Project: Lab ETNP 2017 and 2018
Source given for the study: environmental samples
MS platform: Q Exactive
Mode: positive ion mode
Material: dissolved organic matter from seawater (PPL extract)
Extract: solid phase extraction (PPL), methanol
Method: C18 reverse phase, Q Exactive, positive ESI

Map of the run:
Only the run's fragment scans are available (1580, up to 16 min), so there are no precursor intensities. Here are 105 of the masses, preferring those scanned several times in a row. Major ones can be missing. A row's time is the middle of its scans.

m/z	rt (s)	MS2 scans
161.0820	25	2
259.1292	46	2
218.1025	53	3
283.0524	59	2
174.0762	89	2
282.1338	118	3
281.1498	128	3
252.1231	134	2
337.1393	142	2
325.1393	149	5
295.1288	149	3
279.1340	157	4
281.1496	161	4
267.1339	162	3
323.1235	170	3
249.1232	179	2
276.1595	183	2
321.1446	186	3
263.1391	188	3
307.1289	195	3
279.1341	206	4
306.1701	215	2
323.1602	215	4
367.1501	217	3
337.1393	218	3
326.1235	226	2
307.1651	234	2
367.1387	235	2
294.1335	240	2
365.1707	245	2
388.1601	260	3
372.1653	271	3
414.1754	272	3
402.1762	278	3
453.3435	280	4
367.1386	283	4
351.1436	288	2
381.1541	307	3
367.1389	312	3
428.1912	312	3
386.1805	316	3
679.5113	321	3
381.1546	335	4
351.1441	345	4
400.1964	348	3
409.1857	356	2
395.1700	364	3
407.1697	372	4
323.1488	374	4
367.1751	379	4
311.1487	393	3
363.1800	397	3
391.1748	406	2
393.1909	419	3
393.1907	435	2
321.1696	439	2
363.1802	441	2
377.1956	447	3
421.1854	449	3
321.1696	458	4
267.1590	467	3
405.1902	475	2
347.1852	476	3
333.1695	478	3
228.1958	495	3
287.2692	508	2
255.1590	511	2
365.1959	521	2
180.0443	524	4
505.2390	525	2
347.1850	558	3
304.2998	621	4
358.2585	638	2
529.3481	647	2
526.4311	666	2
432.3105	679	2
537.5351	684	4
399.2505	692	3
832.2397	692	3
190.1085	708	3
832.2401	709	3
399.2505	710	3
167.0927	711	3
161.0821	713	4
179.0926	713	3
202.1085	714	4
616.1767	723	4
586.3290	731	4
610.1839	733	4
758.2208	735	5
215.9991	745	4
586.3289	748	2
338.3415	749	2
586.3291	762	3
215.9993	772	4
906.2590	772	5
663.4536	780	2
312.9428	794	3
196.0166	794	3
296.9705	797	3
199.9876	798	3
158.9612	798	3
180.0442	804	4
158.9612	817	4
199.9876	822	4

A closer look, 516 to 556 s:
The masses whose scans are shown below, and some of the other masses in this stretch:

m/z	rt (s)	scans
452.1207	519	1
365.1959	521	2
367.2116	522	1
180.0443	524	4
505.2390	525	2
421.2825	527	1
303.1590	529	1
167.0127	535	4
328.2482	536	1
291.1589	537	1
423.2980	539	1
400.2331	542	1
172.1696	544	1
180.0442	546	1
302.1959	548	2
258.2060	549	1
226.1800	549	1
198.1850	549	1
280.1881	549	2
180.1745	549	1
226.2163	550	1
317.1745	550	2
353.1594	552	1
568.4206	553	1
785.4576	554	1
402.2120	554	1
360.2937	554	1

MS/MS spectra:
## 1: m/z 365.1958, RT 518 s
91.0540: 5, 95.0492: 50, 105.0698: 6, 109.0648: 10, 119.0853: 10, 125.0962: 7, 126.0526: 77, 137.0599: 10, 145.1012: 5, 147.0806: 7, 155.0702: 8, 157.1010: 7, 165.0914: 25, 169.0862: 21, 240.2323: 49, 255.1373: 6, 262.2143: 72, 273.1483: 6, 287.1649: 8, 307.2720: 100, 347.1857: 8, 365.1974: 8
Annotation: C20H29O6+; most likely C20H28O6 as [M+H]+. No structure assigned.

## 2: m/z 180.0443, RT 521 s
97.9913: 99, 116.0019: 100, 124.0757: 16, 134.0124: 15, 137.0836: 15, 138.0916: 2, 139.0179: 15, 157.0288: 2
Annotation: Probably not a sample metabolite as such: calcium adduct ion, CaC6H10N3O+. Confidence 0.90.

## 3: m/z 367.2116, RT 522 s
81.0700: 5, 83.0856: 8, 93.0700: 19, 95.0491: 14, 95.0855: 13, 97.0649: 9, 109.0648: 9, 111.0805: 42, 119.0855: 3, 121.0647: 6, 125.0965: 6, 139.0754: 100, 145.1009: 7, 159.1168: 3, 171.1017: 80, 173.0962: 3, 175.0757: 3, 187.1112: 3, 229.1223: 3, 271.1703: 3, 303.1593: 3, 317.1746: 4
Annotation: C20H31O6+; most likely C20H30O6 as [M+H]+. No structure assigned. Confidence 0.87.
Peaks:
- m/z 171.1017 C9H15O3+
- m/z 145.1009 C11H13+
- m/z 139.0754 C8H11O2+
- m/z 125.0965 C8H13O+
- m/z 121.0647 C8H9O+
- m/z 111.0805 C7H11O+
- m/z 109.0648 C7H9O+
- m/z 97.0649 C6H9O+
- m/z 95.0855 C7H11+
- m/z 95.0491 C6H7O+
- m/z 93.0700 C7H9+
- m/z 83.0856 C6H11+
- m/z 81.0700 C6H9+

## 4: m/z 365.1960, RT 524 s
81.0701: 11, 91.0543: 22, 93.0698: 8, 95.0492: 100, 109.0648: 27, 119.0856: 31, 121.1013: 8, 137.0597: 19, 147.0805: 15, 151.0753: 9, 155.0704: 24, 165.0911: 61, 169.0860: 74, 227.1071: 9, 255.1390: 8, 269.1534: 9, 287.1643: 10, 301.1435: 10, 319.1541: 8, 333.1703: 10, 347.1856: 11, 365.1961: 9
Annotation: Ion formula C20H29O6+; adduct and structure open. Confidence 1.00.
Peaks:
- m/z 365.1961 precursor
- m/z 347.1856 C20H27O5+ loss of H2O
- m/z 333.1703 C19H25O5+ loss of CH4O
- m/z 319.1541 C18H23O5+ loss of C2H6O
- m/z 301.1435 C18H21O4+
- m/z 287.1643 C18H23O3+ loss of C2H6O3
- m/z 269.1534 C18H21O2+
- m/z 169.0860 C9H13O3+
- m/z 165.0911 C10H13O2+
- m/z 155.0704 C8H11O3+
- m/z 151.0753 C9H11O2+
- m/z 147.0805 C10H11O+
- m/z 137.0597 C8H9O2+
- m/z 121.1013 C9H13+
- m/z 119.0856 C9H11+
- m/z 109.0648 C7H9O+
- m/z 95.0492 C6H7O+
- m/z 93.0698 C7H9+
- m/z 91.0543 C7H7+
- m/z 81.0701 C6H9+

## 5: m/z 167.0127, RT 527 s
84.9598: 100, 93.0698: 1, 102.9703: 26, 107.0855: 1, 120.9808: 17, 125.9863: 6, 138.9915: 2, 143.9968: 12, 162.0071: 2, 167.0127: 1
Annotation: Reads as inorganic or metal-containing ion. Confidence 0.80.

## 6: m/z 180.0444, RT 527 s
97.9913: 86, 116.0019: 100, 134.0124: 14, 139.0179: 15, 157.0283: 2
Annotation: Probably not a sample metabolite as such: calcium adduct ion, CaC6H10N3O+. Confidence 0.90.

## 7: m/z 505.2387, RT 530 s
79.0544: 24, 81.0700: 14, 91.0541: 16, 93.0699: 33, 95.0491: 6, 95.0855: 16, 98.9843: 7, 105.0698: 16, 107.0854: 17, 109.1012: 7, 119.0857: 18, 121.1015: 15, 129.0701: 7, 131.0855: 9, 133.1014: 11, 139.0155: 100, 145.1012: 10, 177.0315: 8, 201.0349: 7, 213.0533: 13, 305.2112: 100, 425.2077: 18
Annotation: Low-mass fragments fit 145.1012 C11H13+, 133.1014 C10H13+, 131.0855 C10H11+, 129.0701 C10H9+, 121.1015 C9H13+, 119.0857 C9H11+, 109.1012 C8H13+, 107.0854 C8H11+, 105.0698 C8H9+, 95.0855 C7H11+, 95.0491 C6H7O+, 93.0699 C7H9+, 91.0541 C7H7+, 81.0700 C6H9+, 79.0544 C6H7+.

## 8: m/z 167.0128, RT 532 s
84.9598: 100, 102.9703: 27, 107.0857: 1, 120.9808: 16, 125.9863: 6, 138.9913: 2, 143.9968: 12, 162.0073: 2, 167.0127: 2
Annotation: Reads as inorganic or metal-containing ion. Confidence 0.80.

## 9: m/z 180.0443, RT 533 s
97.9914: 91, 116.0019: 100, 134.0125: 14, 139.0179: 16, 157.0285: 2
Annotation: Probably not a sample metabolite as such: calcium adduct ion, CaC6H10N3O+. Confidence 0.90.

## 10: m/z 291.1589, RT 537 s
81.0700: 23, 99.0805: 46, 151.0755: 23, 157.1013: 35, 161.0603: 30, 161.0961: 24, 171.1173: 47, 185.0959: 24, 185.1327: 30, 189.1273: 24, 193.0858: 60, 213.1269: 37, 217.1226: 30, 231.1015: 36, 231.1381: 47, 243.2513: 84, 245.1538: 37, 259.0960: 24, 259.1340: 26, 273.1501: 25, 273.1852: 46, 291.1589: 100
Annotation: Ion formula C17H23O4+; adduct and structure open. Confidence 1.00.
Peaks:
- m/z 291.1589 precursor
- m/z 245.1538 C16H21O2+ loss of CH2O2
- m/z 231.1381 C15H19O2+ loss of C2H4O2
- m/z 231.1015 C14H15O3+ loss of C3H8O
- m/z 217.1226 C14H17O2+ loss of C3H6O2
- m/z 213.1269 C15H17O+ loss of C2H6O3
- m/z 193.0858 C11H13O3+ loss of C6H10O
- m/z 189.1273 C13H17O+
- m/z 185.1327 C14H17+
- m/z 185.0959 C13H13O+
- m/z 171.1173 C13H15+
- m/z 161.0961 C11H13O+
- m/z 161.0603 C10H9O2+
- m/z 157.1013 C12H13+
- m/z 151.0755 C9H11O2+
- m/z 99.0805 C6H11O+
- m/z 81.0700 C6H9+

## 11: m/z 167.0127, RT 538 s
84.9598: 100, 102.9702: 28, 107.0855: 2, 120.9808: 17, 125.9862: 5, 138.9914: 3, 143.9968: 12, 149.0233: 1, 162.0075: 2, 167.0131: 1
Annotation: Reads as inorganic or metal-containing ion. Confidence 0.80.

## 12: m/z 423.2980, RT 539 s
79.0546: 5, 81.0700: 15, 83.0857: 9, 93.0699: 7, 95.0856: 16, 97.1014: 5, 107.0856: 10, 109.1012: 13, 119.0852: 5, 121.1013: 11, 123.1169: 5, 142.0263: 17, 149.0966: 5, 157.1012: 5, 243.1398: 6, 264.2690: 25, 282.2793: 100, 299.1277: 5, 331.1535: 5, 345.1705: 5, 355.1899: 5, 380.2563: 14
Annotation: C20H44N2O5P+; most likely C20H43N2O5P as [M+H]+. No structure assigned. Confidence 0.83.
Peaks:
- m/z 380.2563 C18H39NO5P+ loss of C2H5N
- m/z 282.2793 C18H36NO+
- m/z 264.2690 C18H34N+
- m/z 157.1012 C12H13+
- m/z 149.0966 C10H13O+
- m/z 142.0263 C2H9NO4P+
- m/z 123.1169 C9H15+
- m/z 121.1013 C9H13+
- m/z 119.0852 C9H11+
- m/z 109.1012 C8H13+
- m/z 107.0856 C8H11+
- m/z 97.1014 C7H13+
- m/z 95.0856 C7H11+
- m/z 93.0699 C7H9+
- m/z 83.0857 C6H11+
- m/z 81.0700 C6H9+
- m/z 79.0546 C6H7+

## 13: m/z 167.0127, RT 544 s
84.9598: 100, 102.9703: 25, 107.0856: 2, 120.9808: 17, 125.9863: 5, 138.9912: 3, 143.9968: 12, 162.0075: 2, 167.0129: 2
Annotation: Reads as inorganic or metal-containing ion. Confidence 0.80.

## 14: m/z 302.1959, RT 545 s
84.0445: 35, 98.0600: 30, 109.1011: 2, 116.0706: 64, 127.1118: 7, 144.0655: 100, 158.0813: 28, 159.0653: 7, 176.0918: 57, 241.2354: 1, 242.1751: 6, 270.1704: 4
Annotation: [M+H]+ of C15H27NO5: Glu-C10:0, CCCCCCCCCC(=O)NC(CCC(=O)O)C(=O)O, or an isomer much like it. Confidence 0.90.
Peaks:
- m/z 242.1751 C13H24NO3+ loss of C2H4O2
- m/z 176.0918 C7H14NO4+
- m/z 159.0653 C7H11O4+
- m/z 158.0813 C7H12NO3+
- m/z 144.0655 C6H10NO3+
- m/z 127.1118 C8H15O+
- m/z 116.0706 C5H10NO2+
- m/z 98.0600 C5H8NO+
- m/z 84.0445 C4H6NO+

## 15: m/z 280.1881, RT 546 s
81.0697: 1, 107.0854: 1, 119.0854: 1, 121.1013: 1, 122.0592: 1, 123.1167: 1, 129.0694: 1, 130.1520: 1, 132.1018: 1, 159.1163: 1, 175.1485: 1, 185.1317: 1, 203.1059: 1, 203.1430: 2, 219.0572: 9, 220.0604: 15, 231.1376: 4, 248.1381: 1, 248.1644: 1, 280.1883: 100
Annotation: Ion formula C14H27NNaO3+; adduct and structure open. Another ion of the same compound would help confirm this.

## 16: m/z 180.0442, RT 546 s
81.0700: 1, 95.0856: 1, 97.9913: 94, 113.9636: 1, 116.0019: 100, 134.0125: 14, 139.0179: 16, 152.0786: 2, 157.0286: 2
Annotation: Probably not a sample metabolite as such: calcium adduct ion, CaC6H10N3O+. Confidence 0.90.

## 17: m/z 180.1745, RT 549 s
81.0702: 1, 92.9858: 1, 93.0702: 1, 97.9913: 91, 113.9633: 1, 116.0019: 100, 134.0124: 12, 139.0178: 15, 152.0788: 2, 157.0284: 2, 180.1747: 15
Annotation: Ion formula C12H22N+; adduct and structure open. A better scan would help confirm this. Much of the strong signal is not assigned to this ion.

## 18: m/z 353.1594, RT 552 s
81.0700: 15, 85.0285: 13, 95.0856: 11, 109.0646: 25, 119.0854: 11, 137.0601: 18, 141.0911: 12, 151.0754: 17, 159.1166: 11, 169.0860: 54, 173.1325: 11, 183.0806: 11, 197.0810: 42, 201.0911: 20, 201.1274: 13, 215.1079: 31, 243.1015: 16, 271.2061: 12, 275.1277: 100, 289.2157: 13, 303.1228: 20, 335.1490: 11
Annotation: C18H25O7+; most likely C18H24O7 as [M+H]+. No structure assigned. Confidence 0.84.
Peaks:
- m/z 335.1490 C18H23O6+ loss of H2O
- m/z 303.1228 C17H19O5+
- m/z 275.1277 C16H19O4+ loss of C2H6O3
- m/z 243.1015 C15H15O3+
- m/z 201.1274 C14H17O+
- m/z 201.0911 C13H13O2+
- m/z 197.0810 C10H13O4+
- m/z 183.0806 C13H11O+
- m/z 173.1325 C13H17+
- m/z 169.0860 C9H13O3+
- m/z 159.1166 C12H15+
- m/z 151.0754 C9H11O2+
- m/z 141.0911 C8H13O2+
- m/z 137.0601 C8H9O2+
- m/z 119.0854 C9H11+
- m/z 109.0646 C7H9O+
- m/z 95.0856 C7H11+
- m/z 85.0285 C4H5O2+
- m/z 81.0700 C6H9+

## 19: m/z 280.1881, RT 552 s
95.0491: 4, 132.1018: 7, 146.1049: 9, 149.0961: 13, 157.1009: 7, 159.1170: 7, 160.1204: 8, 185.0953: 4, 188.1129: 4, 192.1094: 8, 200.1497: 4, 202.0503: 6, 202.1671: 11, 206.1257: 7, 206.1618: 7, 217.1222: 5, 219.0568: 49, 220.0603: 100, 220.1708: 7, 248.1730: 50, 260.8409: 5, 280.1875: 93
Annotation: Ion formula C14H27NNaO3+; adduct and structure open. Another ion of the same compound would help confirm this.

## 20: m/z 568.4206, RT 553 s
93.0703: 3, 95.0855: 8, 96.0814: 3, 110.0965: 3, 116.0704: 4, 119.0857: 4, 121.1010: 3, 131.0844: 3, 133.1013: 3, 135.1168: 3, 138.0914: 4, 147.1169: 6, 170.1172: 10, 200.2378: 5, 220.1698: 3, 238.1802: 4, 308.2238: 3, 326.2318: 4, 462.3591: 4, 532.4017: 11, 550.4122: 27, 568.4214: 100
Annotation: Ion formula C32H58NO7+; adduct and structure open. Confidence 0.99.
Peaks:
- m/z 568.4214 precursor
- m/z 462.3591 C28H48NO4+
- m/z 326.2318 C18H32NO4+
- m/z 238.1802 C14H24NO2+
- m/z 220.1698 C14H22NO+
- m/z 200.2378 C13H30N+
- m/z 170.1172 C9H16NO2+
- m/z 147.1169 C11H15+
- m/z 138.0914 C8H12NO+
- m/z 135.1168 C10H15+
- m/z 133.1013 C10H13+
- m/z 121.1010 C9H13+
- m/z 119.0857 C9H11+
- m/z 116.0704 C5H10NO2+
- m/z 110.0965 C7H12N+
- m/z 96.0814 C6H10N+
- m/z 95.0855 C7H11+
- m/z 93.0703 C7H9+

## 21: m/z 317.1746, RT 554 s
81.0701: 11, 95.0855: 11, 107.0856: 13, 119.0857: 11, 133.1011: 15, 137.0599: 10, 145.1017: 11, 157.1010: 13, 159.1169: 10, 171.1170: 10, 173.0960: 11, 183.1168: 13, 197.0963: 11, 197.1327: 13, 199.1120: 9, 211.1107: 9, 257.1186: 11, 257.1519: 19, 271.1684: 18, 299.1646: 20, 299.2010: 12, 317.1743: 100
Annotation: C19H25O4+; most likely C19H24O4 as [M+H]+. No structure assigned. Confidence 0.72.
Peaks:
- m/z 317.1743 precursor
- m/z 299.1646 C19H23O3+ loss of H2O
- m/z 271.1684 C18H23O2+ loss of CH2O2
- m/z 199.1120 C14H15O+
- m/z 197.1327 C15H17+
- m/z 197.0963 C14H13O+
- m/z 183.1168 C14H15+
- m/z 173.0960 C12H13O+
- m/z 171.1170 C13H15+
- m/z 159.1169 C12H15+
- m/z 157.1010 C12H13+
- m/z 145.1017 C11H13+
- m/z 137.0599 C8H9O2+
- m/z 133.1011 C10H13+
- m/z 119.0857 C9H11+
- m/z 107.0856 C8H11+
- m/z 95.0855 C7H11+
- m/z 81.0701 C6H9+

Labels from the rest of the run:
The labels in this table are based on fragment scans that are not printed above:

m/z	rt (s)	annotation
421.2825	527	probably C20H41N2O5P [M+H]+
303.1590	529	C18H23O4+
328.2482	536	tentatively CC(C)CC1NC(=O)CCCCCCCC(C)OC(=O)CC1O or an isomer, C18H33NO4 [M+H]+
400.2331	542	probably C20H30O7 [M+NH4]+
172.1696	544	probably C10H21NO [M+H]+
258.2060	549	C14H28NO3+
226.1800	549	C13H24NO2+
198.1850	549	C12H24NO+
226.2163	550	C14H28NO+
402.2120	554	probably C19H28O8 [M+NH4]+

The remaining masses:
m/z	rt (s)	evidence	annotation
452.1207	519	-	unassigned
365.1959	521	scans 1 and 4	probably C20H28O6 [M+H]+
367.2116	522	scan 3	probably C20H30O6 [M+H]+
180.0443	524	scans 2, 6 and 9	probably a calcium adduct ion
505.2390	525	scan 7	unassigned
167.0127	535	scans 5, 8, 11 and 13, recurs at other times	probably an inorganic or metal-containing ion (perhaps background, or a peak's tail)
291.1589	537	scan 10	C17H23O4+
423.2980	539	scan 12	probably C20H43N2O5P [M+H]+
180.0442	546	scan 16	probably a calcium adduct ion
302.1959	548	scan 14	Glu-C10:0 or an isomer, C15H27NO5 [M+H]+
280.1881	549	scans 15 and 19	probably C14H27NNaO3+
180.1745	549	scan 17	probably C12H22N+ (the spectrum may be mixed)
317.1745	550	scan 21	probably C19H24O4 [M+H]+
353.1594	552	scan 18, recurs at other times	probably C18H24O7 [M+H]+ (perhaps background, or a peak's tail)
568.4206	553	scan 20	C32H58NO7+
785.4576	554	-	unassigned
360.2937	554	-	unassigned